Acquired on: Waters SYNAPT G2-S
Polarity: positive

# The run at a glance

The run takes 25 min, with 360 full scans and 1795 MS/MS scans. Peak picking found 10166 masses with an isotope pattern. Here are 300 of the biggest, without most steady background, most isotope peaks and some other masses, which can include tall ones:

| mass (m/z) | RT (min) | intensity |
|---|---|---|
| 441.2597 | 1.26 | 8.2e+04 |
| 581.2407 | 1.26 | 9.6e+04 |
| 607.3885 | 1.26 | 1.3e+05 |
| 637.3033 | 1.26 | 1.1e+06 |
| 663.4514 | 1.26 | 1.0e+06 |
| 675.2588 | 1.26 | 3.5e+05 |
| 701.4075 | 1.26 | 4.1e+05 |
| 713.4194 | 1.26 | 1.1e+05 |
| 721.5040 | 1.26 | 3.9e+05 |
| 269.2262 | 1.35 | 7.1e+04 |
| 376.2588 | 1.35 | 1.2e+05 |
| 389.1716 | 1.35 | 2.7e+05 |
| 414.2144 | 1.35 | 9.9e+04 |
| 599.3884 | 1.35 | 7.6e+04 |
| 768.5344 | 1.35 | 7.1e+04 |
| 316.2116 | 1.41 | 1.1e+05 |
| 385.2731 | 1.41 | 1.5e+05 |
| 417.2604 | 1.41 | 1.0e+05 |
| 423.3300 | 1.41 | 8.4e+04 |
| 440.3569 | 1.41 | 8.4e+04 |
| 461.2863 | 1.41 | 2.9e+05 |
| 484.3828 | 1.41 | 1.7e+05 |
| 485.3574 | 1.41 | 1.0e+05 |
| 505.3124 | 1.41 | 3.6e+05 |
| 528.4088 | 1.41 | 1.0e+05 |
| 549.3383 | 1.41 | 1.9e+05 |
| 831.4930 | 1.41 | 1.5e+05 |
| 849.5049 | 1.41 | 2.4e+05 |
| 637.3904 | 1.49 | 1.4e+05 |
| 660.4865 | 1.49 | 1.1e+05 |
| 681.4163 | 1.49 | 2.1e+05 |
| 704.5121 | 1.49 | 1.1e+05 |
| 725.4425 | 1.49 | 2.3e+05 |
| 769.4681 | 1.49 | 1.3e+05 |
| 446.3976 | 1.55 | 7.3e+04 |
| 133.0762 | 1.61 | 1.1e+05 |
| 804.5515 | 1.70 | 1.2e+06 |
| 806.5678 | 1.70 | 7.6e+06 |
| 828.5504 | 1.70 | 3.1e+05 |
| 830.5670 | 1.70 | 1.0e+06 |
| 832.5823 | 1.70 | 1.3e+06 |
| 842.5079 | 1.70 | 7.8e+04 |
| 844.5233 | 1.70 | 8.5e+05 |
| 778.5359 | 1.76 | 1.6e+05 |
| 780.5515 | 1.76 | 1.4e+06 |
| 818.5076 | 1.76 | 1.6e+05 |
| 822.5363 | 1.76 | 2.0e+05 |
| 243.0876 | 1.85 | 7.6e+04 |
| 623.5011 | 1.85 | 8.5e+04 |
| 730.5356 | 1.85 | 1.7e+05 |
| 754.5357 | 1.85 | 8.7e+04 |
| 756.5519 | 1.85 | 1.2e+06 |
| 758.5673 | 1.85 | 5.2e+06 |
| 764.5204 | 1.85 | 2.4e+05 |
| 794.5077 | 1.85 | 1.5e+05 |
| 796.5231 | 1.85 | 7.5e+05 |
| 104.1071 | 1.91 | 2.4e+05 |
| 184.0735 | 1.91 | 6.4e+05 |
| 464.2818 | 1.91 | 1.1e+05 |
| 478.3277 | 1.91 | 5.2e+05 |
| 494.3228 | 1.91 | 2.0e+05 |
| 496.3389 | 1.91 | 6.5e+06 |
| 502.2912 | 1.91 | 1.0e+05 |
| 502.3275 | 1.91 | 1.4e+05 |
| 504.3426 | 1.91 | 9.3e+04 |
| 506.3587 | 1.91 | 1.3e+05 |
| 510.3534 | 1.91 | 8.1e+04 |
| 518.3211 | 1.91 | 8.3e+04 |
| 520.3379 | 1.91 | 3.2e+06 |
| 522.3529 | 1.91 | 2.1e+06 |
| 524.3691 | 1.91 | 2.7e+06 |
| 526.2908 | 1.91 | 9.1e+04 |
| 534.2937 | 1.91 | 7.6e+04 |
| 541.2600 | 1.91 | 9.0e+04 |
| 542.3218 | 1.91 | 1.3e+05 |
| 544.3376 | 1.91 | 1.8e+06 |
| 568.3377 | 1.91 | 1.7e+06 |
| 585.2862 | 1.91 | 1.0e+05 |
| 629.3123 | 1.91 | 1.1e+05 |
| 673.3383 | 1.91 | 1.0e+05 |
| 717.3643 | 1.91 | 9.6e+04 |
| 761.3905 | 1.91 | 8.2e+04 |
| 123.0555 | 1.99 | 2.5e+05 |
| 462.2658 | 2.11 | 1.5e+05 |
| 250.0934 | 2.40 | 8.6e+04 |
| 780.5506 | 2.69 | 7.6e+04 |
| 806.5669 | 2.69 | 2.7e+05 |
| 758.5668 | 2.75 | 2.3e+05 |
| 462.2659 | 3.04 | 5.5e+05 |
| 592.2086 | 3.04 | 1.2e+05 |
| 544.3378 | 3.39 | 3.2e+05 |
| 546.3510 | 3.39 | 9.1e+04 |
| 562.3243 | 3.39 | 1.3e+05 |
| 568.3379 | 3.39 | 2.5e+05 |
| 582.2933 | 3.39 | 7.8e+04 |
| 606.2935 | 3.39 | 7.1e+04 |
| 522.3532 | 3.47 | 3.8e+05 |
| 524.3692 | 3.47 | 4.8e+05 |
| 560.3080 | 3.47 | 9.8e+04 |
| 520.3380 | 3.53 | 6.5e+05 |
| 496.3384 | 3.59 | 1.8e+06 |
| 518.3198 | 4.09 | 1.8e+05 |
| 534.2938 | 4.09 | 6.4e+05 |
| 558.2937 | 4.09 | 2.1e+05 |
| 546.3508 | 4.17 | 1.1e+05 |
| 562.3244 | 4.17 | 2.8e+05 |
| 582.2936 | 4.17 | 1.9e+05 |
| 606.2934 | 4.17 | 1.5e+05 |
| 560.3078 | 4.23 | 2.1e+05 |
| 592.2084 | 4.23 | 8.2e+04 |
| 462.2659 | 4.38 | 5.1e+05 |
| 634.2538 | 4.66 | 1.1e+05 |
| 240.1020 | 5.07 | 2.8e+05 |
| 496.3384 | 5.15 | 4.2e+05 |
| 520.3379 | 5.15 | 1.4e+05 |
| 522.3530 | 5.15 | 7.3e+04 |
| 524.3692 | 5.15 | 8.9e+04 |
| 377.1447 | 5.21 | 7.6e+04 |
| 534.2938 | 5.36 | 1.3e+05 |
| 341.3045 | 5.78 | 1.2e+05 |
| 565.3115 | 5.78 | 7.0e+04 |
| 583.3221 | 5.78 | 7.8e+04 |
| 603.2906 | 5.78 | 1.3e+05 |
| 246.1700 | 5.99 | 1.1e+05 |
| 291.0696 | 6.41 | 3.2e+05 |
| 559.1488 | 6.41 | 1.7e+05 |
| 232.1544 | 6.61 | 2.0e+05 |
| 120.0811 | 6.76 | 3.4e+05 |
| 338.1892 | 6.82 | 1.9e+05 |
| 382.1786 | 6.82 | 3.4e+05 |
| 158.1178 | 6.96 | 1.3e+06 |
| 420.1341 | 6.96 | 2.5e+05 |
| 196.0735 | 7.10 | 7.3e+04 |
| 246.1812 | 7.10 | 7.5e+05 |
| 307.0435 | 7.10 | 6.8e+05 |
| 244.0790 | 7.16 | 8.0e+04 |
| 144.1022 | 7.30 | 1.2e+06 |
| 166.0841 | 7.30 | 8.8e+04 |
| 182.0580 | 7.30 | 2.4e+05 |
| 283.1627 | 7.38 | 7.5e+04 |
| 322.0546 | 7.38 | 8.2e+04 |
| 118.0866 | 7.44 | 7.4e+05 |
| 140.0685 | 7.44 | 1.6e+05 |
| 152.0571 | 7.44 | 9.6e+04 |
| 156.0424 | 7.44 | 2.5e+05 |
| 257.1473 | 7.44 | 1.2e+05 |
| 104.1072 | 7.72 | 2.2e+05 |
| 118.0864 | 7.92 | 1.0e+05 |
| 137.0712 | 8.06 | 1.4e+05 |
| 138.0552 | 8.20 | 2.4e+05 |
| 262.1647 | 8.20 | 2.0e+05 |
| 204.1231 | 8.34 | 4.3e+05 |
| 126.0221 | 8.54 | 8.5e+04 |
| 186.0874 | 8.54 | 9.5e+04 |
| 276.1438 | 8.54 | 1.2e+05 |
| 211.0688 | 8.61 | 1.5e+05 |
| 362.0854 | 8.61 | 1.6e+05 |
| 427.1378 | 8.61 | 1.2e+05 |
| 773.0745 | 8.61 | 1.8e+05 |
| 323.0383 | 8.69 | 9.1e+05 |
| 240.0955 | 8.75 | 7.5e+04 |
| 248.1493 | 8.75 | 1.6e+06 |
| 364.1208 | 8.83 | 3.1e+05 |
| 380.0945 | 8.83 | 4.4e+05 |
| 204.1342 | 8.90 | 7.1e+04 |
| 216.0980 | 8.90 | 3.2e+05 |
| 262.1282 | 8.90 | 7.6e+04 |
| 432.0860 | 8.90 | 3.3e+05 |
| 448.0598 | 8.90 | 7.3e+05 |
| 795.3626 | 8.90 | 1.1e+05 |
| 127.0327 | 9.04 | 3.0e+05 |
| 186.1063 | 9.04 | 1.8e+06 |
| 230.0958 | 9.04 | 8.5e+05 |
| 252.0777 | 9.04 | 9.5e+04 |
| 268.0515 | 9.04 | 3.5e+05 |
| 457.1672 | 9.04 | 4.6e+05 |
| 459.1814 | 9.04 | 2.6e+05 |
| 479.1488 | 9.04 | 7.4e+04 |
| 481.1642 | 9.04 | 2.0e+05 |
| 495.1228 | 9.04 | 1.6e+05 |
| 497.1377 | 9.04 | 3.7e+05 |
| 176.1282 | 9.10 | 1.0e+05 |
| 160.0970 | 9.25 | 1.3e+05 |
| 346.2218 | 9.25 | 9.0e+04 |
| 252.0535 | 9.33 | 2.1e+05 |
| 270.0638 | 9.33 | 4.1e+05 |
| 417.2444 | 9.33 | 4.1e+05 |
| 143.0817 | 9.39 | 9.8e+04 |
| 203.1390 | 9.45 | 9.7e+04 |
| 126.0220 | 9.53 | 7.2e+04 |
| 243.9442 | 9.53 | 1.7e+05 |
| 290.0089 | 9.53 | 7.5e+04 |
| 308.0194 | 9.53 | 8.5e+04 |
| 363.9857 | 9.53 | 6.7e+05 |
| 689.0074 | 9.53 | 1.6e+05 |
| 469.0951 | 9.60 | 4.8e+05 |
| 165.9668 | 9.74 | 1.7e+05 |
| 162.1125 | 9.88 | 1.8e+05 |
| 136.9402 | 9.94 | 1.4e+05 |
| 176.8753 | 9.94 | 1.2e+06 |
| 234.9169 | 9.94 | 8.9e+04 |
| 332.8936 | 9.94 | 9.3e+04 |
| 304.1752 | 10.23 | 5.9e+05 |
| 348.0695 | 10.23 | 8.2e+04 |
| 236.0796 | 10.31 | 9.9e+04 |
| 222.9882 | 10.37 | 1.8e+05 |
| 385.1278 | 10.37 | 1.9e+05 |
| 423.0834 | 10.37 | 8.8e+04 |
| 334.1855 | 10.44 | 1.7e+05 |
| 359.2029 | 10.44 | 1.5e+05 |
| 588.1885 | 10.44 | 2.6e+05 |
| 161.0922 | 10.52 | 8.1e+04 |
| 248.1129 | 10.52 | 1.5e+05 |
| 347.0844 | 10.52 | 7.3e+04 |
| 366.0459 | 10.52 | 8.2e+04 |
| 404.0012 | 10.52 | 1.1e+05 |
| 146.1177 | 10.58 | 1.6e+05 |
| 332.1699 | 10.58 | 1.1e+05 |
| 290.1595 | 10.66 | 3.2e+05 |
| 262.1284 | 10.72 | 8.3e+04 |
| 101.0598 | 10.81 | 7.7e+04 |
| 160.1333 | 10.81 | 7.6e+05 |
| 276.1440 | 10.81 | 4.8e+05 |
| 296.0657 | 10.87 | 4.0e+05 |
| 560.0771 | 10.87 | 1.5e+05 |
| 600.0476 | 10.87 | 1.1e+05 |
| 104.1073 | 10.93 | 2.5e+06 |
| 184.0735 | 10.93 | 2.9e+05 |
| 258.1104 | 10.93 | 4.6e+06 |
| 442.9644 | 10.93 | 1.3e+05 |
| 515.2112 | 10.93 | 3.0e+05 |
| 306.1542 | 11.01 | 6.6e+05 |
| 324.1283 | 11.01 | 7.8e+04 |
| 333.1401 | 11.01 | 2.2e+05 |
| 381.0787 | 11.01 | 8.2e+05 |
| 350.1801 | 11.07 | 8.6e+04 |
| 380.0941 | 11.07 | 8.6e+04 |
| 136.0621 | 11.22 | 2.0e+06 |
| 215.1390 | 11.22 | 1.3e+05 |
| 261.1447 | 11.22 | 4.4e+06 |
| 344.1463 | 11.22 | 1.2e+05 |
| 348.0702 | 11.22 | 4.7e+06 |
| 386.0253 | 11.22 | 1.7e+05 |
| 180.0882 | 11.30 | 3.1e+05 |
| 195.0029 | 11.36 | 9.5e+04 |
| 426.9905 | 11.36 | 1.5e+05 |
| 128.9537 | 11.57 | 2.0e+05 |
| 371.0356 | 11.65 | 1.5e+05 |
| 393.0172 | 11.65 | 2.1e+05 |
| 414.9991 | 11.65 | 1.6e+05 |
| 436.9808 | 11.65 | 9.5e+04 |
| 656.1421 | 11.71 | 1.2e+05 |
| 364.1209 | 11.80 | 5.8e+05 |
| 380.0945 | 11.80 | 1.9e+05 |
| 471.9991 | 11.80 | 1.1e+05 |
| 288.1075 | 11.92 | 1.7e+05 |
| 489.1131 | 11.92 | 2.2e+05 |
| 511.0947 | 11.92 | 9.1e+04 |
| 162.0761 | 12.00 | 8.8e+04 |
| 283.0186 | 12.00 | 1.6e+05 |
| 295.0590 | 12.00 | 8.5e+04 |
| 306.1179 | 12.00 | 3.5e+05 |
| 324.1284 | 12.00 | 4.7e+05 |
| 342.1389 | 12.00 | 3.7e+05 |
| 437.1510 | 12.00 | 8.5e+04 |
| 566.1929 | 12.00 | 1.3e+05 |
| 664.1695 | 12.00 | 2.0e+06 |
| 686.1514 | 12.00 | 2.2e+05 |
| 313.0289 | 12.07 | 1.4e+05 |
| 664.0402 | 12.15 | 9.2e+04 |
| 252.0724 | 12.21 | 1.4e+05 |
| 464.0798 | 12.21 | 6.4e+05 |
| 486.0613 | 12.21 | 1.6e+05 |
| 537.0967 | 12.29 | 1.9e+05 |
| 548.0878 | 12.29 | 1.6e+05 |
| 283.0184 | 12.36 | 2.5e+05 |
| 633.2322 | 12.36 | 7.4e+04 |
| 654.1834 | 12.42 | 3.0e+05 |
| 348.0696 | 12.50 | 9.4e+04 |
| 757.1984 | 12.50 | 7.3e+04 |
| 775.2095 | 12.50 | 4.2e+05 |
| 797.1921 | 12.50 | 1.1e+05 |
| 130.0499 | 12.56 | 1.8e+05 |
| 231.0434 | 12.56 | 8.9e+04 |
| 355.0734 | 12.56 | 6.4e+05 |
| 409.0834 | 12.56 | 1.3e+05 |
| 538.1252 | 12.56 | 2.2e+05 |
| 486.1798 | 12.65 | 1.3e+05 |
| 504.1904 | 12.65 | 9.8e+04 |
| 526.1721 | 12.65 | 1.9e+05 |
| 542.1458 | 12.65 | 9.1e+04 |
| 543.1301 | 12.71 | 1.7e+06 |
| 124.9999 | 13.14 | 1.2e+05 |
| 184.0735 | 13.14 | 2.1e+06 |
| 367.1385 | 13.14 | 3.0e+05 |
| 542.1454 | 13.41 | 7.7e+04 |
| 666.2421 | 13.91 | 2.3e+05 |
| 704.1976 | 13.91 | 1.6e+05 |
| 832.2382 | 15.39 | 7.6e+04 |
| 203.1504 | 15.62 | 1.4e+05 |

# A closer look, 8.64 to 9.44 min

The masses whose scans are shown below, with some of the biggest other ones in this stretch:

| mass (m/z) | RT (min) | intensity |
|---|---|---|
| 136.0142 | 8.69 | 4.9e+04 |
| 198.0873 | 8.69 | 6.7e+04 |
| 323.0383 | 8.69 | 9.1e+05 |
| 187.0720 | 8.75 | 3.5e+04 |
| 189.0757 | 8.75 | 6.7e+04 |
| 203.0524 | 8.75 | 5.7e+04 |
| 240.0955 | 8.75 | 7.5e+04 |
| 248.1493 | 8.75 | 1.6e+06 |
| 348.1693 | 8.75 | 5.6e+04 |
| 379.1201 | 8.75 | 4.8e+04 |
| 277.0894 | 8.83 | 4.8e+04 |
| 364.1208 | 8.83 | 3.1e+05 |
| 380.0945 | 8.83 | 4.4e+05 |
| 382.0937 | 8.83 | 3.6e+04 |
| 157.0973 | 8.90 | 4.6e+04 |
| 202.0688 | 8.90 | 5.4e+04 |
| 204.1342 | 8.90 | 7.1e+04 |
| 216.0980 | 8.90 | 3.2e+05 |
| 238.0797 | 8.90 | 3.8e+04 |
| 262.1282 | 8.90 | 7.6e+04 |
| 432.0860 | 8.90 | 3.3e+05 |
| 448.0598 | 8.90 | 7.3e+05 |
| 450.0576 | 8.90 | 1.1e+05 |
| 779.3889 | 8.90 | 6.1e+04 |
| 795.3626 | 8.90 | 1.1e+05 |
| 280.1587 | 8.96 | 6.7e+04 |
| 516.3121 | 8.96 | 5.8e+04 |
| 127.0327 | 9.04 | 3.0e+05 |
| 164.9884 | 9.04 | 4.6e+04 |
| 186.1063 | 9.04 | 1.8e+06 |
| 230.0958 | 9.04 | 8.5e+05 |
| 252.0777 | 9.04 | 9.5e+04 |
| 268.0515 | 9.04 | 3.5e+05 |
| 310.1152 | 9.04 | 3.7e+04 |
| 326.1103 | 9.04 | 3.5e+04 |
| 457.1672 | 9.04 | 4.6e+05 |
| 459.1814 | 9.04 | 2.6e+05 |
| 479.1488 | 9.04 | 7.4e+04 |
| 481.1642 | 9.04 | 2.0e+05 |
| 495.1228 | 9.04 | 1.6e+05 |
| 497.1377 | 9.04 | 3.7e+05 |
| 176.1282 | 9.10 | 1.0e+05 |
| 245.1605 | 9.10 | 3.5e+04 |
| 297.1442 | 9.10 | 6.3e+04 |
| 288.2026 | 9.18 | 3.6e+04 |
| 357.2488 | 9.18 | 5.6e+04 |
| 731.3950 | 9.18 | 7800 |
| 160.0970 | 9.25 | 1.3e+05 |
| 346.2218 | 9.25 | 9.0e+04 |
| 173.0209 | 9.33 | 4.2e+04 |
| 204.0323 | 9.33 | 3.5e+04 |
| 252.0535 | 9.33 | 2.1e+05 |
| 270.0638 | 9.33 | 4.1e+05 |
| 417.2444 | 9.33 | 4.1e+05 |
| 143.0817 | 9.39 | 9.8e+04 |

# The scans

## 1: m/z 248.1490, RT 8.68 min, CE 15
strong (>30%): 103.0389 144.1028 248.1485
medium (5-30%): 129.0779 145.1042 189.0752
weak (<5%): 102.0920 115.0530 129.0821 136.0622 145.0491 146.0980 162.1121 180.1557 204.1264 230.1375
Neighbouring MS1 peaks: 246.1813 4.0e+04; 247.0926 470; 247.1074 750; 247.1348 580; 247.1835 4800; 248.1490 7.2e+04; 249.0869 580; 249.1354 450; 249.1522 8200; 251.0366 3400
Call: C11H22NO5+; most likely C11H21NO5 as [M+H]+. No structure assigned.
Peaks: 103.0389 C4H7O3+; 144.1028 C7H14NO2+; 189.0752 C8H13O5+; 248.1485 C11H22NO5+ precursor

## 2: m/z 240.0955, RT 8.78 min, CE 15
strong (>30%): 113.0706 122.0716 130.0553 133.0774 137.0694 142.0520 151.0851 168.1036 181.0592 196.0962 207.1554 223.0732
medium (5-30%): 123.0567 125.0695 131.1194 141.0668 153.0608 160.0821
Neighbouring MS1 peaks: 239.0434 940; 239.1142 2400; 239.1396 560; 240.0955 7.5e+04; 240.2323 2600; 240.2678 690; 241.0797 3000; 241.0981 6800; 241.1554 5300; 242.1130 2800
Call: Small ions: 113.0706 C5H9N2O+.

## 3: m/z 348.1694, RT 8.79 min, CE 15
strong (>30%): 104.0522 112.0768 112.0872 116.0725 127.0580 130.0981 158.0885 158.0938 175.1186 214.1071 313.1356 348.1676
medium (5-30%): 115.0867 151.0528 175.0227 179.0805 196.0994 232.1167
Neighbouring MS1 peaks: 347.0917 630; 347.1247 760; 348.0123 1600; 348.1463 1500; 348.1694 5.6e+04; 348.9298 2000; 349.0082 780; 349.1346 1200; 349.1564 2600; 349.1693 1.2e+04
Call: Small ions: 115.0867 C5H11N2O+.

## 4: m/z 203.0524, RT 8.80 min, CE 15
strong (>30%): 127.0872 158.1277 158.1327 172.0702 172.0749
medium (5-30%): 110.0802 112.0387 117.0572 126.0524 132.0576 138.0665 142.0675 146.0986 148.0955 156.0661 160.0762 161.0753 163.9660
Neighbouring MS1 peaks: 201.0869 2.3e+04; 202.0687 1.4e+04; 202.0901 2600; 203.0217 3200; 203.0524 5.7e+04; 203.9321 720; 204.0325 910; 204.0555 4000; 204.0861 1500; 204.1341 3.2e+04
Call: Small ions: 112.0387 C5H6NO2+.

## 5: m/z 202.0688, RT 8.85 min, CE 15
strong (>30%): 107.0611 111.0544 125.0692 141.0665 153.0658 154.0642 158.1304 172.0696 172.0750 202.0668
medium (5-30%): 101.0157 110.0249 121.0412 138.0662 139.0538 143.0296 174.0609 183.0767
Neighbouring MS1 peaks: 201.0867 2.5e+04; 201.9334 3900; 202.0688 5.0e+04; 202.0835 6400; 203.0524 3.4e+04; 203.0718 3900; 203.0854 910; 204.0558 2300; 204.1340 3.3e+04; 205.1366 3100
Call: Small ions: 138.0662 C6H8N3O+.

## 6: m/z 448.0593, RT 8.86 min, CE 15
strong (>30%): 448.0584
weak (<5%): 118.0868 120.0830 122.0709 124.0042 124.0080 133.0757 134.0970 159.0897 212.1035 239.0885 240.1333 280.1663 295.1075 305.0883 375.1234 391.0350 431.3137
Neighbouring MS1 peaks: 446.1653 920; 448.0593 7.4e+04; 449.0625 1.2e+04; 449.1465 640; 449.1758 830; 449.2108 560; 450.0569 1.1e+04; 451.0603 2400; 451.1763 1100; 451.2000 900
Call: Small ions: 134.0970 C9H12N+, 133.0757 C8H9N2+, 122.0709 C6H8N3+, 118.0868 C5H12NO2+.

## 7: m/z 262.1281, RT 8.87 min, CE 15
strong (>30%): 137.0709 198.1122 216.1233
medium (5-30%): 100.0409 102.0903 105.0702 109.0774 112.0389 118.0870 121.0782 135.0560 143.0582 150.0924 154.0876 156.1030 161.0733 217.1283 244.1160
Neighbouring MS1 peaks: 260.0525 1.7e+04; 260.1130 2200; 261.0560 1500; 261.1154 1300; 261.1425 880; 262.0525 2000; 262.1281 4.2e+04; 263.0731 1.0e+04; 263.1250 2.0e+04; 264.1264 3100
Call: Best ion formula, uncertain: C11H20NO6+. This ion alone may not settle the call.
Peaks: 105.0702 C8H9+; 112.0389 C5H6NO2+; 118.0870 C5H12NO2+; 150.0924 C9H12NO+; 156.1030 C8H14NO2+; 198.1122 C10H16NO3+; 216.1233 C10H18NO4+

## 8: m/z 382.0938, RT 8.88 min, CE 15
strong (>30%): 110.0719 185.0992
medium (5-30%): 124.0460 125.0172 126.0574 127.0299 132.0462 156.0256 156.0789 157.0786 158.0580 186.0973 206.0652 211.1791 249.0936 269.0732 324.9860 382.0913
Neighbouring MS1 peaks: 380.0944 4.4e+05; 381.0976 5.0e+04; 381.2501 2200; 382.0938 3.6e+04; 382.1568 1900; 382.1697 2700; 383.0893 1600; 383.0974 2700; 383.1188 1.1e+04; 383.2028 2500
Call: Not annotated.

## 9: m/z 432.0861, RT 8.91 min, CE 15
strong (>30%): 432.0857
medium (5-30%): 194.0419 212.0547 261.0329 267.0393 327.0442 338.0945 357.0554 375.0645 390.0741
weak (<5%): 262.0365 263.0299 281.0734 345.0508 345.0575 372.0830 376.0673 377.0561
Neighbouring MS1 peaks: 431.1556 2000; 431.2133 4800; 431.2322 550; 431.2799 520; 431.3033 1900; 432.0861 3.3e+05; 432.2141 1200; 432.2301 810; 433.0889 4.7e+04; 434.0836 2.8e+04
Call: C14H23N3NaO7S2+; most likely C14H23N3O7S2 as [M+Na]+. No structure assigned.
Possible structures for C14H23N3O7S2 [M+Na]+ (probability): 20% CCSSCC(NC(=O)CCC(NC(C)=O)C(=O)O)C(=O)NCC(=O)O (in silico); 80% none of these
Peaks: 281.0734 C10H14N2NaO6+; 327.0442 C11H16N2NaO4S2+; 345.0575 C13H17N2O5S2+; 357.0554 C12H18N2NaO5S2+; 372.0830 C12H19N3NaO7S+; 375.0645 C12H20N2NaO6S2+; 432.0857 C14H23N3NaO7S2+ precursor

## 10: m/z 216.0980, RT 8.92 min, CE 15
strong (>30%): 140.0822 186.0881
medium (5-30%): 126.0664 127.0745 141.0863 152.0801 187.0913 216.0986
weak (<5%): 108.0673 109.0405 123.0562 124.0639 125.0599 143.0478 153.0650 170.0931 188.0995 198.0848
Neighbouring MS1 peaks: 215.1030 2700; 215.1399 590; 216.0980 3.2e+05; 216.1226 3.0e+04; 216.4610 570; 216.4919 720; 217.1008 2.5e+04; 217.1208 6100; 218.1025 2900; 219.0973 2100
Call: Best ion formula, uncertain: C8H14N3O4+. This spectrum alone may not be enough to confirm it.
Peaks: 126.0664 C5H8N3O+; 140.0822 C6H10N3O+; 153.0650 C7H9N2O2+; 186.0881 C7H12N3O3+; 216.0986 C8H14N3O4+ precursor

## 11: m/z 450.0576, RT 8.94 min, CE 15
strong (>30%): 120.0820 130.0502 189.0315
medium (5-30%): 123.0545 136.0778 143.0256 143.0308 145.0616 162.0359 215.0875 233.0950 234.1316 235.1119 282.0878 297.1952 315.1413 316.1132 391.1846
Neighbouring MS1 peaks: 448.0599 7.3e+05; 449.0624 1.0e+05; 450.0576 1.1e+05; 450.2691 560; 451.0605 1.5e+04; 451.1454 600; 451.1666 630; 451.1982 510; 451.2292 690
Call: Small ions: 130.0502 C5H8NO3+.

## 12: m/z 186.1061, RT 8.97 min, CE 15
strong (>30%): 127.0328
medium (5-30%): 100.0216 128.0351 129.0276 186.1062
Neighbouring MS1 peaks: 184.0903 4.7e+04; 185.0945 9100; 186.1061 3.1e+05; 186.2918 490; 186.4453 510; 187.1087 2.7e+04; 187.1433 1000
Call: Best ion formula, uncertain: C8H16N3S+.
Peaks: 100.0216 C4H6NS+; 127.0328 C5H7N2S+; 186.1062 C8H16N3S+ precursor

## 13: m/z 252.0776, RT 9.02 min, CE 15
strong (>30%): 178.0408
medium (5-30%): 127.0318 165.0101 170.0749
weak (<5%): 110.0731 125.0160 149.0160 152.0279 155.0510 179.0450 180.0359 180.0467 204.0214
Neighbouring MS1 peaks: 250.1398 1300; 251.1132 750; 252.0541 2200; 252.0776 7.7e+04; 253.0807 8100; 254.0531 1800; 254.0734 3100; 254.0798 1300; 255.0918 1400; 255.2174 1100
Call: [M+Na]+ of C9H15N3O2S; best candidate, uncertain: Ergothioneine, C[N+](C)(C)C(Cc1cnc([S-])[nH]1)C(=O)O. Likely class: Carboxylic acids and derivatives. This ion alone may not settle the call.
Peaks: 127.0318 C5H7N2S+; 165.0101 C5H6N2NaOS+; 170.0749 C7H12N3S+; 178.0408 C6H9N3NaS+

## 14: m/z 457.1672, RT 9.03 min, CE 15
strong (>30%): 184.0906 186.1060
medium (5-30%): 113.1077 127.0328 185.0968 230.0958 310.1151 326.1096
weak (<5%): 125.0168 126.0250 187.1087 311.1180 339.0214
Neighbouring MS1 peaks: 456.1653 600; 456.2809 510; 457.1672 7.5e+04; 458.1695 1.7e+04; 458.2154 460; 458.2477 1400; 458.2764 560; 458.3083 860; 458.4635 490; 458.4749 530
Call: Formula candidates: C18H29N6O4S2+ 0.13. Small ions: 113.1077 C6H13N2+.

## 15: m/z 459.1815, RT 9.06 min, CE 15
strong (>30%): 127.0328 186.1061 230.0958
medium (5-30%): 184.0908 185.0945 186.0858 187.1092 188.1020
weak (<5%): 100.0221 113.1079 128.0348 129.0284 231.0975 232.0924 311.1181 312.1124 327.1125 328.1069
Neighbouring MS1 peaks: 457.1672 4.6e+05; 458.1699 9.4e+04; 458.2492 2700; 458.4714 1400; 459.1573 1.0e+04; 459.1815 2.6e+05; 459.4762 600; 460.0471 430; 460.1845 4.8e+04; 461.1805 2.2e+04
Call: Best ion formula, uncertain: C18H31N6O4S2+.
Peaks: 113.1079 C6H13N2+; 127.0328 C5H7N2S+; 184.0908 C8H14N3S+; 185.0945 C11H11N3+•; 186.1061 C8H16N3S+

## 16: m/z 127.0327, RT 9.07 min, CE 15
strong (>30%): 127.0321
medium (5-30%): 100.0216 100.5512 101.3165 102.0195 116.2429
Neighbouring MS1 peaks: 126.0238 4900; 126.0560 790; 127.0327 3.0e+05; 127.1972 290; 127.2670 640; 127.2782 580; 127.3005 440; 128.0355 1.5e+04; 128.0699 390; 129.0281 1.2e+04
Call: Appears at about the same time as scan 12, which has this ion among its fragments, so it may be a piece formed before the scan. From this scan alone: Best ion formula, uncertain: C5H7N2S+. May be an in-source fragment.

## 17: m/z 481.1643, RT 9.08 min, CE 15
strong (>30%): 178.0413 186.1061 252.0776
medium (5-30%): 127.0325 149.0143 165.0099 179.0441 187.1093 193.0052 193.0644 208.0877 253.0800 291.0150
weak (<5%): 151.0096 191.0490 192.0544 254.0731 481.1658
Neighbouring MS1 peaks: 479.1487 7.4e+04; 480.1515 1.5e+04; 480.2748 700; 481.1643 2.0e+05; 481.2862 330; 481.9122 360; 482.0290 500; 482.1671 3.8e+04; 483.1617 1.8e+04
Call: Appears at about the same time as scan 13, and together they fit one molecule, C9H15N3O2S, as [M+Na]+ there and [2M+Na]+ here. [2M+Na]+ of C9H15N3O2S; a weak lead is Ergothioneine, C[N+](C)(C)C(Cc1cnc([S-])[nH]1)C(=O)O or something close to it. This ion alone may not settle the call.
Peaks: 127.0325 C5H7N2S+; 149.0143 C5H6N2NaS+; 165.0099 C5H6N2NaOS+; 178.0413 C6H9N3NaS+; 186.1061 C8H16N3S+; 193.0052 C6H6N2NaO2S+; 481.1658 C18H30N6NaO4S2+ precursor

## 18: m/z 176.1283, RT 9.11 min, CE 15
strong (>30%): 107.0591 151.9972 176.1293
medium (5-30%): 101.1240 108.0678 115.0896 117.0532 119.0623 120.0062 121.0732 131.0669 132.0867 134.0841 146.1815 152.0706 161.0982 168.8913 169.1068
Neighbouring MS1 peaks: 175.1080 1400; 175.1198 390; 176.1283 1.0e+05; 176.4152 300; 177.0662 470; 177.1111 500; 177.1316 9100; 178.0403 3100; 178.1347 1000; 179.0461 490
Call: Best ion formula, uncertain: C8H18NO3+. A better scan would help confirm this. Some main peaks are unassigned, so the spectrum may be mixed.

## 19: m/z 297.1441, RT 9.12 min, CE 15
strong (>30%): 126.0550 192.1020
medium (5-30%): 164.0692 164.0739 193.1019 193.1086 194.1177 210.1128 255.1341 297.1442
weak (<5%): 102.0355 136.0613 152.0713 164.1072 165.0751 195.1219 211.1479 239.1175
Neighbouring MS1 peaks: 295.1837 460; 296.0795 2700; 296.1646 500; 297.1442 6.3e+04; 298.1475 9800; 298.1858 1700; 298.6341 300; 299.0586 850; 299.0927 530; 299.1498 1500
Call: Best ion formula, uncertain: C14H21N2O5+. Likely class: Carboxylic acids and derivatives.
Possible structures for C14H20N2O5 [M+H]+ (probability): 9% CC(=O)NC(CCCCn1cc(O)c(=O)cc1C)C(=O)O (in silico); 4% CC(=O)NC(CCCCn1ccc(=O)c(O)c1C)C(=O)O (in silico); 87% none of these
Peaks: 126.0550 C6H8NO2+; 164.1072 C10H14NO+; 192.1020 C11H14NO2+; 194.1177 C11H16NO2+; 210.1128 C11H16NO3+; 255.1341 C12H19N2O4+; 297.1442 C14H21N2O5+ precursor

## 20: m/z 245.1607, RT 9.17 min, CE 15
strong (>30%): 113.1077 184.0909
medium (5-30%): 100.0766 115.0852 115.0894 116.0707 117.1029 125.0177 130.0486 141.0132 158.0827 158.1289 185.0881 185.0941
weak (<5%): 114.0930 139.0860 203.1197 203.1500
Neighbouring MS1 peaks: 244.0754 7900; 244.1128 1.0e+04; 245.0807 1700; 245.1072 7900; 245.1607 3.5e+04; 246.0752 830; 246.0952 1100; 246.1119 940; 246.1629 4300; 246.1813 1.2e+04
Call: Small ions: 158.1289 C7H16N3O+, 117.1029 C5H13N2O+, 116.0707 C5H10NO2+, 113.1077 C6H13N2+, 100.0766 C5H10NO+.

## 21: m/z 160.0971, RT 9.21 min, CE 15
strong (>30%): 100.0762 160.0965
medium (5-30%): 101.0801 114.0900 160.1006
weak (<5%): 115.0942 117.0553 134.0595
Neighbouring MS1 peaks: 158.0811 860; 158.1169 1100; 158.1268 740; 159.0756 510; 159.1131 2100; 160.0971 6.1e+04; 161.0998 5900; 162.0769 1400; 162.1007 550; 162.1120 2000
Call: C7H14NO3+; most likely C7H13NO3 as [M+H]+. No structure assigned. A better scan would help confirm this.
Possible structures for C7H13NO3 [M+H]+ (probability): 10% C2:0 N-Acyl 5-aminovaleric acid, CC(=O)NCCCCC(=O)O; 90% none of these
Peaks: 100.0762 C5H10NO+; 160.0965 C7H14NO3+ precursor

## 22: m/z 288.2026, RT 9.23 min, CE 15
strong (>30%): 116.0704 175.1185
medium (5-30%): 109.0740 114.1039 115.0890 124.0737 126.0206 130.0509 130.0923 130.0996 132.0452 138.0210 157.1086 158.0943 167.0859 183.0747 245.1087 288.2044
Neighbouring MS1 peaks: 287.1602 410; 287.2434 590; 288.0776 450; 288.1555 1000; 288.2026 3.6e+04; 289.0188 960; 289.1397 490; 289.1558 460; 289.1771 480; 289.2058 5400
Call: Best ion formula, uncertain: C12H26N5O3+. This spectrum alone may not be enough to confirm it.
Peaks: 116.0704 C5H10NO2+; 130.0509 C5H8NO3+; 132.0452 C8H6NO+; 157.1086 C6H13N4O+; 175.1185 C6H15N4O2+; 288.2044 C12H26N5O3+ precursor

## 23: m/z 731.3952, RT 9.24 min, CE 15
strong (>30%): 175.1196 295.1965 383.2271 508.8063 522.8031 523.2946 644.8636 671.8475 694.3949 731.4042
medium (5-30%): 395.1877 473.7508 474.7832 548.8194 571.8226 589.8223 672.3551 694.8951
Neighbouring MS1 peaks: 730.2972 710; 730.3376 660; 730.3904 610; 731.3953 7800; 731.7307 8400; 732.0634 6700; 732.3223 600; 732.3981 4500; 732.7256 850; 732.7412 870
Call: Reads as multiply charged ion. This ion alone may not settle the call. The spectrum may be mixed.

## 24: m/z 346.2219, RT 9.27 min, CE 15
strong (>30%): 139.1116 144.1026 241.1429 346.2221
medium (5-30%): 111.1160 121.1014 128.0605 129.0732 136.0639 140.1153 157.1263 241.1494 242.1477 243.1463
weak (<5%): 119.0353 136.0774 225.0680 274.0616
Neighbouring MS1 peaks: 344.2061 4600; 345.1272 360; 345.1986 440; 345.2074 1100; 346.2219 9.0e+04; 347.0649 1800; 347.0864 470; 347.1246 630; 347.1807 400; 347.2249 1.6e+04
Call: Formula candidates: C17H32NO6+ 0.64. If C17H32NO6+: peaks explained: 241.1429 C13H21O4+, 144.1026 C7H14NO2+, 139.1116 C9H15O+, 121.1014 C9H13+, 111.1160 C8H15+.

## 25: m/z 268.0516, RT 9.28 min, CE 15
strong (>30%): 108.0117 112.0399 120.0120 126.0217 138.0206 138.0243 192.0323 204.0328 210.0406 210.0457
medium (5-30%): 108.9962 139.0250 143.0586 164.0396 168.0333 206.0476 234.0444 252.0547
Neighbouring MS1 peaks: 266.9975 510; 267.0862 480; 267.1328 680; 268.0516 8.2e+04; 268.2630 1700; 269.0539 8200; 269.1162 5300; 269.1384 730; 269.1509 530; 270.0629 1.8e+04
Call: This mass peaks at the same time as that of scan 13, and together they fit one molecule, C9H15N3O2S, as [M+Na]+ there and [M+K]+ here. From this scan alone: No annotation.

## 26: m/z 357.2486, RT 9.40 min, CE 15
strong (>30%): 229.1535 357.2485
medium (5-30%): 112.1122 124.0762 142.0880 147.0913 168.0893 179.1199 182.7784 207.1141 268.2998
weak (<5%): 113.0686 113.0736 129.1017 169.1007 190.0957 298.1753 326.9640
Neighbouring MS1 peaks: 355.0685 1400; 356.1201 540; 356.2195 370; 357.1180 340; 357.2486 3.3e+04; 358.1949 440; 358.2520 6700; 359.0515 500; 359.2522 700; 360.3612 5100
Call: Losses from the precursor: C3H9N to 298.1753. Small ions: 147.0913 C9H11N2+, 124.0762 C7H10NO+, 112.1122 C7H14N+.

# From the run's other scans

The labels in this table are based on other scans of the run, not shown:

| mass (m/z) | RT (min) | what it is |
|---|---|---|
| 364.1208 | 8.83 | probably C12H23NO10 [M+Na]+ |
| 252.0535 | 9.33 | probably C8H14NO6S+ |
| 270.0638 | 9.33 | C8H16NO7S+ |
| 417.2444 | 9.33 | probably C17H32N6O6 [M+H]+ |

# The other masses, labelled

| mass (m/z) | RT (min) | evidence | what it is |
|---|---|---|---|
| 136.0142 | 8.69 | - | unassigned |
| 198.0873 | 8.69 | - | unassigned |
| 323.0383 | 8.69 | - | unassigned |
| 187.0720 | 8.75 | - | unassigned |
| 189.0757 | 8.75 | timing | probably an in-source fragment of the molecule that gives 248.1493 (C11H21NO5) |
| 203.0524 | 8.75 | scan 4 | unassigned |
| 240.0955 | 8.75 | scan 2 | unassigned |
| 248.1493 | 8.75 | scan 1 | probably C11H21NO5 [M+H]+ |
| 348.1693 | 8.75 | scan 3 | unassigned |
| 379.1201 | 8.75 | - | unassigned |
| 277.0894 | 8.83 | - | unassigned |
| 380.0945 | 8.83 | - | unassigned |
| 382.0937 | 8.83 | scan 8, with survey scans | probably an isotope peak of 380.0945 |
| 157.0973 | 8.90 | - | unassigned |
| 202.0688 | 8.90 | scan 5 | unassigned |
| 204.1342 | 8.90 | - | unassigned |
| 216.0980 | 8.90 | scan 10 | tentatively C8H14N3O4+ |
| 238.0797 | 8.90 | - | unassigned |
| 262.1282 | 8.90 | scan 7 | tentatively C11H20NO6+ |
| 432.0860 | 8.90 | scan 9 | probably C14H23N3O7S2 [M+Na]+ |
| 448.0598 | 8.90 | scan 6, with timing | probably [M+K]+ of the molecule that gives 432.0860 (C14H23N3O7S2) |
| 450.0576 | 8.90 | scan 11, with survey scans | probably an isotope peak of 448.0598 |
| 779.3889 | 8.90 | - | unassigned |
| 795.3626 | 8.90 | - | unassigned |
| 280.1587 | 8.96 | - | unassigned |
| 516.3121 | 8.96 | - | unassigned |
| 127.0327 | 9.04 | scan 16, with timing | C5H7N2S+, probably an in-source fragment of the molecule that gives 186.1063 (tentatively C8H16N3S+) |
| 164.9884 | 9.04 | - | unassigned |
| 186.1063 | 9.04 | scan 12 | tentatively C8H16N3S+ |
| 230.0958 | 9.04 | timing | probably [M+H]+ of the molecule that gives 252.0777 (tentatively Ergothioneine) |
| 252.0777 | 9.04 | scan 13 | tentatively Ergothioneine, C9H15N3O2S [M+Na]+ |
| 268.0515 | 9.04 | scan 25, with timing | probably [M+K]+ of the molecule that gives 252.0777 (tentatively Ergothioneine) |
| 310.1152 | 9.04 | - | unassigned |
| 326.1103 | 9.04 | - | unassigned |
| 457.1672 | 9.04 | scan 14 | unassigned |
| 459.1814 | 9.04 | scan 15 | tentatively C18H31N6O4S2+, which with 497.1377 fits [M+H]+ of C18H30N6O4S2 |
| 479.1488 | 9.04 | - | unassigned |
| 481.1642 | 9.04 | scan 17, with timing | probably [2M+Na]+ of the molecule that gives 252.0777 (tentatively Ergothioneine) |
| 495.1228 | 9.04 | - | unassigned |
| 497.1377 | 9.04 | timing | probably [M+K]+ of the molecule that gives 459.1814 (tentatively C18H30N6O4S2) |
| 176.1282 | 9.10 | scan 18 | tentatively C8H18NO3+ (the spectrum may be mixed) |
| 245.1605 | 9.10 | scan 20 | unassigned |
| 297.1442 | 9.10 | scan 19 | tentatively C14H21N2O5+ |
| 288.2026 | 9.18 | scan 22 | tentatively C12H26N5O3+ |
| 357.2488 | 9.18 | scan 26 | unassigned |
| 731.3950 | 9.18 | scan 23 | probably a multiply charged ion |
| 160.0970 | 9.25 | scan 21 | probably C7H13NO3 [M+H]+ |
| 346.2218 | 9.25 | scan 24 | unassigned |
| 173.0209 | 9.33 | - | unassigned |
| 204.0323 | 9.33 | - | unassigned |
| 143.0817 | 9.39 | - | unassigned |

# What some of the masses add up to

- At 8.75 min, 2 masses probably come from one molecule, C11H21NO5: 248.1493 [M+H]+ and 189.0757 fragment.
- At 8.90 min, 2 masses probably come from one molecule, C14H23N3O7S2: 432.0860 [M+Na]+ and 448.0598 [M+K]+.
- At 9.04 min, 4 masses probably come from one molecule, tentatively Ergothioneine (C9H15N3O2S): 252.0777 [M+Na]+, 230.0958 [M+H]+, 268.0515 [M+K]+ and 481.1642 [2M+Na]+.
- At 9.04 min, 2 masses probably come from one molecule, C18H30N6O4S2: 459.1814 [M+H]+ and 497.1377 [M+K]+.